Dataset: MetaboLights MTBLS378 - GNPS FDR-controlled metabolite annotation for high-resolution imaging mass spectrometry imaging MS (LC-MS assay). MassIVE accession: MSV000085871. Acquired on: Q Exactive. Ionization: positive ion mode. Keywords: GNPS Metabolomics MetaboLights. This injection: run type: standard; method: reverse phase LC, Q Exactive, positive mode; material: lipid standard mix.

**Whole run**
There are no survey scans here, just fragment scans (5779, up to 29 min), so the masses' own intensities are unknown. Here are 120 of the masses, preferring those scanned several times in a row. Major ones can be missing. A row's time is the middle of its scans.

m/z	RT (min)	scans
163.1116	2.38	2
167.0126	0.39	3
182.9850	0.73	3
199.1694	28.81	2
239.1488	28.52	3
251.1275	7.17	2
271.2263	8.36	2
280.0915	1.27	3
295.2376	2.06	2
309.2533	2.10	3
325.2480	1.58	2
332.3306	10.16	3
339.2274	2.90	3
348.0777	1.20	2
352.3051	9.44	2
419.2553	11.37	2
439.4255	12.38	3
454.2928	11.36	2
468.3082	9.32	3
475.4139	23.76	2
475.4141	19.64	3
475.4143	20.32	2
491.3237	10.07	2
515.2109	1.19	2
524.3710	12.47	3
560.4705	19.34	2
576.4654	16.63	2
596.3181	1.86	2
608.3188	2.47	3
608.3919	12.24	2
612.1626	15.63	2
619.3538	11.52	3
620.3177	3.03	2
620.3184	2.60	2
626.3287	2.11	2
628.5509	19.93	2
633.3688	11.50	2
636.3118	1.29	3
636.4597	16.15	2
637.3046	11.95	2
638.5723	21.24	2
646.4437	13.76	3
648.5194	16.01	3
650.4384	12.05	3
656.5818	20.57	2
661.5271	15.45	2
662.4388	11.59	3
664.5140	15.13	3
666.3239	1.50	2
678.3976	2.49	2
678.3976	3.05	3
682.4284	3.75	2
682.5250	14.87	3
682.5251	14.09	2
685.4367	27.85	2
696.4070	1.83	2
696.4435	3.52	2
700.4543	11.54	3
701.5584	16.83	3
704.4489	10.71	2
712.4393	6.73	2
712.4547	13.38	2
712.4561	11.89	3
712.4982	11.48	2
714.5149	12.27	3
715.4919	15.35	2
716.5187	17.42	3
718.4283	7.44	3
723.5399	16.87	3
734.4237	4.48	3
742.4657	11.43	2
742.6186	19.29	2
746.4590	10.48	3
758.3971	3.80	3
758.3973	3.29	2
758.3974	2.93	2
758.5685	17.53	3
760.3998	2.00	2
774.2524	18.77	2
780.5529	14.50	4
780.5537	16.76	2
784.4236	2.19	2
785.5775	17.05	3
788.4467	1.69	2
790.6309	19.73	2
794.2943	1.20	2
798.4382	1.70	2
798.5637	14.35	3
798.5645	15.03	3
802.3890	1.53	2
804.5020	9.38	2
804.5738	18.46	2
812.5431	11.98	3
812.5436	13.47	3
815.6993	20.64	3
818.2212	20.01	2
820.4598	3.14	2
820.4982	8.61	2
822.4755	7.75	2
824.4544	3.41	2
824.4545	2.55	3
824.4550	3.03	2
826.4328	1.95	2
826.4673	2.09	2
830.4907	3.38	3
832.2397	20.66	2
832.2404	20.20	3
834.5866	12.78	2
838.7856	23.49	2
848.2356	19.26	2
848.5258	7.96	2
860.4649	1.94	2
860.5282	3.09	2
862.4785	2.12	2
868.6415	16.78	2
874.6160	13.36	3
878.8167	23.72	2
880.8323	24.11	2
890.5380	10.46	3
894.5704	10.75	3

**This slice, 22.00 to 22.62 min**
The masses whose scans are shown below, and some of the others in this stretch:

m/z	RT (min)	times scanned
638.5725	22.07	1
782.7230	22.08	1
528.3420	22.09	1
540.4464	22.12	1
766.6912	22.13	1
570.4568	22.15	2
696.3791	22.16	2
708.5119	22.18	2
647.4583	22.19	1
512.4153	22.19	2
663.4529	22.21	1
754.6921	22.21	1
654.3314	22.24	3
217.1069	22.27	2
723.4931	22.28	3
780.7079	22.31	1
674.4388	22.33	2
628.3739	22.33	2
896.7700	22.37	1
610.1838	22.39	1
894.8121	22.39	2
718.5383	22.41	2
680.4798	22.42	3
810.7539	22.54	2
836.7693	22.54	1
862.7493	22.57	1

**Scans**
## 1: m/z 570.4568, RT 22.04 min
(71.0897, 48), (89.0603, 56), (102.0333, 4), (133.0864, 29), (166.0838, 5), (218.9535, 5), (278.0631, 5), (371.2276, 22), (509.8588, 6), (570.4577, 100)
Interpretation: C29H64NO9+; most likely C29H60O9 as [M+NH4]+. No structure assigned. Likely class: Organooxygen compounds.
Assigned peaks:
  89.0603 C4H9O2+
  133.0864 C6H13O3+
  371.2276 C16H35O9+
  570.4577 C29H64NO9+ (precursor)
Structure candidates for C29H60O9 [M+NH4]+, most likely first:
  CCCCCCCCCCCCCOCCOCCOCCOCCOCCOCCOCCOCCO, p=21%
  CCCCCCCCCCCCOCC(C)OCCOCCOCCOCCOCCOCCOCCO, p=3%
  CC(C)CCCCCCCCCCOCCOCCOCCOCCOCCOCCOCCOCCO, p=3%
  something else, p=73%

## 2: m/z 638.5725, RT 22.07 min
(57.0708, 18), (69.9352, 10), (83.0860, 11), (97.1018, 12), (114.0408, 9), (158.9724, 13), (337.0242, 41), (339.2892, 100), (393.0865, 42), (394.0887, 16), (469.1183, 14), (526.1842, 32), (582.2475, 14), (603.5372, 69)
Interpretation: [M+NH4]+ of DG 18:1_18:1, C39H72O5 (rule-based lipid annotation). Double-bond positions are not determined.
Assigned peaks:
  57.0708 C4H9+
  83.0860 C6H11+
  97.1018 C7H13+
  603.5372 C39H71O4+ loss of H2O + NH3

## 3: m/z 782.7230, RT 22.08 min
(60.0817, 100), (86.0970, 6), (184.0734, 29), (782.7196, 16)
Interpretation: The ion is C48H96NO6+.

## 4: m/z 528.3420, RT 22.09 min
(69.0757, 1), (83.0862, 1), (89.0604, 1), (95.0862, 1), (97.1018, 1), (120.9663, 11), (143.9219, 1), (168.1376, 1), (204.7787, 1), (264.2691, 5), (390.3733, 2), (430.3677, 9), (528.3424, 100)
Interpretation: Ion formula probably C26H52NNaO6P+. Likely class: Sphingolipids.
Assigned peaks:
  83.0862 C6H11+
  95.0862 C7H11+
  97.1018 C7H13+
  168.1376 C8H19NNaO+
  264.2691 C18H34N+
  390.3733 C24H49NNaO+
  430.3677 C26H49NNaO2+ loss of H3PO4
  528.3424 C26H52NNaO6P+ (precursor)

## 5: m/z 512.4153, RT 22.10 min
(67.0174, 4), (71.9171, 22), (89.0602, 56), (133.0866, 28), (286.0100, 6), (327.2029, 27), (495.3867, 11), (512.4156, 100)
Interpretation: C26H58NO8+; most likely C26H54O8 as [M+NH4]+. No structure assigned. Likely class: Organooxygen compounds.
Assigned peaks:
  67.0174 C4H3O+
  89.0602 C4H9O2+
  133.0866 C6H13O3+
  327.2029 C14H31O8+
  512.4156 C26H58NO8+ (precursor)

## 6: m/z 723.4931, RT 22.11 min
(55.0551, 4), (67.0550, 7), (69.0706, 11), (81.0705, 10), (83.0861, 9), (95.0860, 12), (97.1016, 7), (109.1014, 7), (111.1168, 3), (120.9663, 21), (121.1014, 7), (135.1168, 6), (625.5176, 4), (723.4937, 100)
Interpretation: Ion formula probably C39H73NaO8P+. Likely class: Glycerophospholipids.
Assigned peaks:
  55.0551 C4H7+
  67.0550 C5H7+
  69.0706 C5H9+
  81.0705 C6H9+
  83.0861 C6H11+
  95.0860 C7H11+
  97.1016 C7H13+
  109.1014 C8H13+
  111.1168 C8H15+
  121.1014 C9H13+
  135.1168 C10H15+
  625.5176 C39H70NaO4+ loss of H3PO4
  723.4937 C39H73NaO8P+ (precursor)

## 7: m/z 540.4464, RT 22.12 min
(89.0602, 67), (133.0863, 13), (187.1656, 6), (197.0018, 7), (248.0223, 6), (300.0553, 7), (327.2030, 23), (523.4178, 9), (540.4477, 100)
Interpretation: [M+NH4]+ of C28H58O8; a weak lead is CCCCCCCCCCCCCCOCCOCCOCCOCCOCCOCCOCCO or something close to it. Likely class: Organooxygen compounds.
Assigned peaks:
  327.2030 C14H31O8+
  540.4477 C28H62NO8+ (precursor)

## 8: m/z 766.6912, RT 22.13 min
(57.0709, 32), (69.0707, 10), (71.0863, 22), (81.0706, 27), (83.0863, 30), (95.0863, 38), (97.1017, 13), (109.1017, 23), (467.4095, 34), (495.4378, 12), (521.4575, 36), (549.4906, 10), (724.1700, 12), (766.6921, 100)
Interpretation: The ion is C47H92NO6+. Likely class: Glycerolipids.
Assigned peaks:
  57.0709 C4H9+
  69.0707 C5H9+
  71.0863 C5H11+
  81.0706 C6H9+
  83.0863 C6H11+
  95.0863 C7H11+
  97.1017 C7H13+
  109.1017 C8H13+
  521.4575 C33H61O4+
  549.4906 C35H65O4+
  766.6921 C47H92NO6+ (precursor)

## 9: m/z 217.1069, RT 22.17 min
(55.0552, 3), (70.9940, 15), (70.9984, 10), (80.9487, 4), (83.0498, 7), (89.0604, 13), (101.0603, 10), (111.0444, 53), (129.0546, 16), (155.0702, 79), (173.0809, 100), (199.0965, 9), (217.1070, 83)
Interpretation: [M+H]+ of C10H16O5; best candidate, uncertain: Lactone G (AA-DEG), O=C1CCCCC(=O)OCCOCCO1.
Assigned peaks:
  83.0498 C5H7O+
  89.0604 C4H9O2+
  101.0603 C5H9O2+
  111.0444 C6H7O2+
  129.0546 C6H9O3+ loss of C4H8O2
  155.0702 C8H11O3+ loss of C2H6O2
  173.0809 C8H13O4+ loss of C2H4O
  199.0965 C10H15O4+ loss of H2O
  217.1070 C10H17O5+ (precursor)
Structure candidates for C10H16O5 [M+H]+, most likely first:
  Lactone G (AA-DEG), O=C1CCCCC(=O)OCCOCCO1, p=61%
  something else, p=39%

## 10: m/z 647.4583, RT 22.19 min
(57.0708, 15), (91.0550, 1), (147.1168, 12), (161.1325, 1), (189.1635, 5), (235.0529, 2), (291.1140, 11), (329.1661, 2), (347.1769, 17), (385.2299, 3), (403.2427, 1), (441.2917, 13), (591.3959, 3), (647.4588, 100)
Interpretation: The ion is C42H64O3P+. Likely class: Benzene and substituted derivatives.
Assigned peaks:
  57.0708 C4H9+
  91.0550 C7H7+
  147.1168 C11H15+
  235.0529 C12H12O3P+
  647.4588 C42H64O3P+ (precursor)

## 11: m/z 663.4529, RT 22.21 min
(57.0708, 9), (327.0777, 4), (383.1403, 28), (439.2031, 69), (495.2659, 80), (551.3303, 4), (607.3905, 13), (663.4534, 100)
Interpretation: The ion is C42H64O4P+.

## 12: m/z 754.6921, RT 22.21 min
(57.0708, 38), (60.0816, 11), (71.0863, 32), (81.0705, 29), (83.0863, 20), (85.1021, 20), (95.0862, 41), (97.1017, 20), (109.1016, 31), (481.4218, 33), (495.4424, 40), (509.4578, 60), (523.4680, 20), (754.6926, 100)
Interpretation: The ion is C46H92NO6+. Likely class: Glycerolipids.
Assigned peaks:
  57.0708 C4H9+
  71.0863 C5H11+
  81.0705 C6H9+
  83.0863 C6H11+
  85.1021 C6H13+
  95.0862 C7H11+
  97.1017 C7H13+
  109.1016 C8H13+
  495.4424 C31H59O4+
  509.4578 C32H61O4+
  754.6926 C46H92NO6+ (precursor)

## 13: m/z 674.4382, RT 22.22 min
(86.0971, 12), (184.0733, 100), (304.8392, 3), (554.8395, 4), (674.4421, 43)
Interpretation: Ion formula probably C35H65NO9P+. Likely class: Glycerophospholipids.
Assigned peaks:
  86.0971 C5H12N+
  674.4421 C35H65NO9P+ (precursor)

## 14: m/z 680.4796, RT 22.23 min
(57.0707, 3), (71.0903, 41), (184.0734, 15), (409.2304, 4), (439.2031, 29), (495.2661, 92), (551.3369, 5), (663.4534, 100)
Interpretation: Ion formula probably C42H67NO4P+.

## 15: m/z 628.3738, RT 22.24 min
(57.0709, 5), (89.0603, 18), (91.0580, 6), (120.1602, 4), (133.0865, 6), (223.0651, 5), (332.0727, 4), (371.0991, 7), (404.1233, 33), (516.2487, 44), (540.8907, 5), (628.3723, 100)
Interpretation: Small ions: 133.0865 C6H13O3+, 89.0603 C4H9O2+. Commonly read as 89.0603 (polyethylene glycol unit), though other structures fit.

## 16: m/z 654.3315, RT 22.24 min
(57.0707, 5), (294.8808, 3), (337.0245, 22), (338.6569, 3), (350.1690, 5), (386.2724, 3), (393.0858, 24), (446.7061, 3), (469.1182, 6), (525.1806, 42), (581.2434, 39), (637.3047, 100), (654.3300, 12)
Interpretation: Ion formula probably C33H54NO8P2+.

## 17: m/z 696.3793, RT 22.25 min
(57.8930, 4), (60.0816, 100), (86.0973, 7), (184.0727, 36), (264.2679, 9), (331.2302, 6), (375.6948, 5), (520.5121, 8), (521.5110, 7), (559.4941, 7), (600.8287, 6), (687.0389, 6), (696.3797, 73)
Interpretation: Small ions: 86.0973 C5H12N+, 60.0816 C3H10N+.

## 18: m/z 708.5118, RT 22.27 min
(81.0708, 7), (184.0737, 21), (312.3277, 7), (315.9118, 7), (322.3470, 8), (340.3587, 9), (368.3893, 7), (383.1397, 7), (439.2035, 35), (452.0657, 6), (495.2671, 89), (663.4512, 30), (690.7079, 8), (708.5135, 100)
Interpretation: Small ions: 81.0708 C6H9+.

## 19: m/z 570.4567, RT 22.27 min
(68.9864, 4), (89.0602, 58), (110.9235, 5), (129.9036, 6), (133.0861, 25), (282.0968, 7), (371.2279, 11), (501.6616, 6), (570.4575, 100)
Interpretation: C29H64NO9+; most likely C29H60O9 as [M+NH4]+. No structure assigned. Likely class: Organooxygen compounds.
Assigned peaks:
  89.0602 C4H9O2+
  133.0861 C6H13O3+
  371.2279 C16H35O9+
  570.4575 C29H64NO9+ (precursor)
Structure candidates for C29H60O9 [M+NH4]+, most likely first:
  CCCCCCCCCCCC(C)OCCOCCOCCOCCOCCOCCOCCOCCO, p=26%
  CCCCCCCCCCCCCOCCOCCOCCOCCOCCOCCOCCOCCO, p=14%
  CCCCCCCCCCC(CC)OCCOCCOCCOCCOCCOCCOCCOCCO (in silico), p=4%
  CCCCCCC(CCCCCC)OCCOCCOCCOCCOCCOCCOCCOCCO (in silico), p=3%
  something else, p=53%

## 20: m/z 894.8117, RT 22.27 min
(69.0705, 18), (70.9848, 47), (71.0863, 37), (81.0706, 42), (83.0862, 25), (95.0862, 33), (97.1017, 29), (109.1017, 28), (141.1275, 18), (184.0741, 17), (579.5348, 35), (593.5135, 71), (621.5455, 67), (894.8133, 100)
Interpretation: C55H108NO7+; most likely C55H104O7 as [M+NH4]+. No structure assigned. Likely class: Glycerolipids.
Assigned peaks:
  69.0705 C5H9+
  71.0863 C5H11+
  81.0706 C6H9+
  83.0862 C6H11+
  95.0862 C7H11+
  97.1017 C7H13+
  109.1017 C8H13+
  141.1275 C9H17O+
  579.5348 C37H71O4+
  621.5455 C39H73O5+
  894.8133 C55H108NO7+ (precursor)
Structure candidates for C55H104O7 [M+NH4]+, most likely first:
  CCCCCCCCCCCCCCCCCC(=O)OC(COC(=O)CCCCCCCCCCCCCCC)COC(=O)CCCCCCCCCCCCCCCC1CO1 (in silico), p=6%
  something else, p=94%

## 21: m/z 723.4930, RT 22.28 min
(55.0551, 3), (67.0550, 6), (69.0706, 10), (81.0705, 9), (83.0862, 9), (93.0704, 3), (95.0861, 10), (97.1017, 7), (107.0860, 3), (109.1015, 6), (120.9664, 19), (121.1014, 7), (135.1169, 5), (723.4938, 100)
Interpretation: Ion formula probably C39H73NaO8P+. Likely class: Glycerophospholipids.
Assigned peaks:
  55.0551 C4H7+
  67.0550 C5H7+
  69.0706 C5H9+
  81.0705 C6H9+
  83.0862 C6H11+
  93.0704 C7H9+
  95.0861 C7H11+
  97.1017 C7H13+
  107.0860 C8H11+
  109.1015 C8H13+
  121.1014 C9H13+
  135.1169 C10H15+
  723.4938 C39H73NaO8P+ (precursor)

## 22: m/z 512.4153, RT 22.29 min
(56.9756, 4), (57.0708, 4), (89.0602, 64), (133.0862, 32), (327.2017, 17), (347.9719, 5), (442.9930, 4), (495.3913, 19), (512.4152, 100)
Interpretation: C26H58NO8+; most likely C26H54O8 as [M+NH4]+. No structure assigned. Likely class: Organooxygen compounds.
Assigned peaks:
  57.0708 C4H9+
  89.0602 C4H9O2+
  133.0862 C6H13O3+
  327.2017 C14H31O8+
  495.3913 C26H55O8+ loss of NH3
  512.4152 C26H58NO8+ (precursor)

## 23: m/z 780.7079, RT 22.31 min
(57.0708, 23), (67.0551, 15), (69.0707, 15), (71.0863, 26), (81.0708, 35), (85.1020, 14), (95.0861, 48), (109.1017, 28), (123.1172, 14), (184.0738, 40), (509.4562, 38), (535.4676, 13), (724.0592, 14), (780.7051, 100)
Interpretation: Small ions: 123.1172 C9H15+, 109.1017 C8H13+, 95.0861 C7H11+, 85.1020 C6H13+, 81.0708 C6H9+, 71.0863 C5H11+, 69.0707 C5H9+, 67.0551 C5H7+.

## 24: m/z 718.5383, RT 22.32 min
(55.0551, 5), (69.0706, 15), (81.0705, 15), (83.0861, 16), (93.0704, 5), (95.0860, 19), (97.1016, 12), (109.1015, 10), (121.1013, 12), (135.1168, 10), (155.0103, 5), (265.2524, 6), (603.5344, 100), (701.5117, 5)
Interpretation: The ion is C39H77NO8P+.

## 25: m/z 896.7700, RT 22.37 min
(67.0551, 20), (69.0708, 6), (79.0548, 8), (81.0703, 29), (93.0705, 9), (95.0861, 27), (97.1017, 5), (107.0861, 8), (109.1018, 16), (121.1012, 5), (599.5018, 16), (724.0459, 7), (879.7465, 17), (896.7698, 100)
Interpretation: Level 3: TG 54:6 | C57H98O6 | [M+NH4]+. Sum composition; the individual chains are not resolved.
Assigned peaks:
  67.0551 C5H7+
  69.0708 C5H9+
  79.0548 C6H7+
  81.0703 C6H9+
  93.0705 C7H9+
  95.0861 C7H11+
  97.1017 C7H13+
  107.0861 C8H11+
  109.1018 C8H13+
  121.1012 C9H13+
  879.7465 C57H99O6+ loss of NH3
  896.7698 C57H102NO6+ (precursor)

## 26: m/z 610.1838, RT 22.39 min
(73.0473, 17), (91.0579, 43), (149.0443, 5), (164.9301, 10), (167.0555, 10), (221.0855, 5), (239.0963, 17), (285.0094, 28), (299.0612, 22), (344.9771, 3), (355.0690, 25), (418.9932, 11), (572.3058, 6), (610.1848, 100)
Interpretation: Reads as siloxane background ion.

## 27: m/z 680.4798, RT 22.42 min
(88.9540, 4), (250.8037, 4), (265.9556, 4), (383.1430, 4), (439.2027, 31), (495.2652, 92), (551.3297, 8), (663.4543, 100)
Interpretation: The ion is C42H67NO4P+. Another ion of the same compound would help confirm this.

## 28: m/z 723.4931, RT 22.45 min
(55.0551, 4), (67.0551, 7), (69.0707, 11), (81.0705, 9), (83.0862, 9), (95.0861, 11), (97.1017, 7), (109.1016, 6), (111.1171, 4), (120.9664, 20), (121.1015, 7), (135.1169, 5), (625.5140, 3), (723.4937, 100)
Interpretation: Ion formula probably C39H73NaO8P+. Likely class: Glycerophospholipids.
Assigned peaks:
  55.0551 C4H7+
  67.0551 C5H7+
  69.0707 C5H9+
  81.0705 C6H9+
  83.0862 C6H11+
  95.0861 C7H11+
  97.1017 C7H13+
  109.1016 C8H13+
  111.1171 C8H15+
  121.1015 C9H13+
  135.1169 C10H15+
  723.4937 C39H73NaO8P+ (precursor)

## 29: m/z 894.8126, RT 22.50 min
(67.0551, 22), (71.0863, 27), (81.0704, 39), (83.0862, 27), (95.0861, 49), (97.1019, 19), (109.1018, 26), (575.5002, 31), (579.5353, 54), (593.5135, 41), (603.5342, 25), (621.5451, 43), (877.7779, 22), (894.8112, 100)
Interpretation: Ion formula probably C55H108NO7+.
Assigned peaks:
  67.0551 C5H7+
  71.0863 C5H11+
  81.0704 C6H9+
  83.0862 C6H11+
  95.0861 C7H11+
  97.1019 C7H13+
  109.1018 C8H13+
  579.5353 C37H71O4+
  894.8112 C55H108NO7+ (precursor)

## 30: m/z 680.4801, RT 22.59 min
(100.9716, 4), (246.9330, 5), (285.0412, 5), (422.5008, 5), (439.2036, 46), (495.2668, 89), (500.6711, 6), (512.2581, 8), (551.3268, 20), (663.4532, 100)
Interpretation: Ion formula probably C42H67NO4P+. Likely class: Organic phosphoric acids and derivatives.
Assigned peaks:
  439.2036 C26H32O4P+
  495.2668 C30H40O4P+

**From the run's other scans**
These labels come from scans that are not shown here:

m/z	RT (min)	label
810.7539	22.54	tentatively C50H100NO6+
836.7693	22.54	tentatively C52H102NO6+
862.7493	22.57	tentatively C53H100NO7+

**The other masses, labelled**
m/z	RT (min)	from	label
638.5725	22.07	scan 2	DG 18:1_18:1, C39H72O5 [M+NH4]+
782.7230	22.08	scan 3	C48H96NO6+
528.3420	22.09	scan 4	tentatively C26H52NNaO6P+
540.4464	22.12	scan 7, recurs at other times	tentatively CCCCCCCCCCCCCCOCCOCCOCCOCCOCCOCCOCCO or an isomer, C28H58O8 [M+NH4]+, usually a lab contaminant (perhaps background, or a peak's tail)
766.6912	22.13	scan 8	C47H92NO6+
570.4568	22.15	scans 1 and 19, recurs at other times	probably C29H60O9 [M+NH4]+ (perhaps background, or a peak's tail)
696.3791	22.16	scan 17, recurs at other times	unknown (perhaps background, or a peak's tail)
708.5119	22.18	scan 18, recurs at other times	unknown (perhaps background, or a peak's tail)
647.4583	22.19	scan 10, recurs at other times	C42H64O3P+ (perhaps background, or a peak's tail)
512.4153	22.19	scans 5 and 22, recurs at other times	probably C26H54O8 [M+NH4]+ (perhaps background, or a peak's tail)
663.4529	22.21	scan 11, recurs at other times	probably C42H64O4P+ (perhaps background, or a peak's tail)
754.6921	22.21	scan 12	C46H92NO6+
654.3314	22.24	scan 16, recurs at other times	tentatively C33H54NO8P2+ (perhaps background, or a peak's tail)
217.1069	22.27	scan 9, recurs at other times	tentatively Lactone G (AA-DEG), C10H16O5 [M+H]+, usually a lab contaminant (perhaps background, or a peak's tail)
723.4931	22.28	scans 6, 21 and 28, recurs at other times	tentatively C39H73NaO8P+ (perhaps background, or a peak's tail)
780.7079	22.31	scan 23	unknown
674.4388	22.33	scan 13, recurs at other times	tentatively C35H65NO9P+ (perhaps background, or a peak's tail)
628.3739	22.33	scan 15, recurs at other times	unknown (perhaps background, or a peak's tail)
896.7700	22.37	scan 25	TG 54:6, C57H98O6 [M+NH4]+
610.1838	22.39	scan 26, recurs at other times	probably a siloxane background ion (perhaps background, or a peak's tail)
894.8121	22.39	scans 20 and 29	probably C55H104O7 [M+NH4]+
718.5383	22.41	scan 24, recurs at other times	probably C39H77NO8P+ (perhaps background, or a peak's tail)
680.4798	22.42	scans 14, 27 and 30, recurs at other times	tentatively C42H67NO4P+ (perhaps background, or a peak's tail)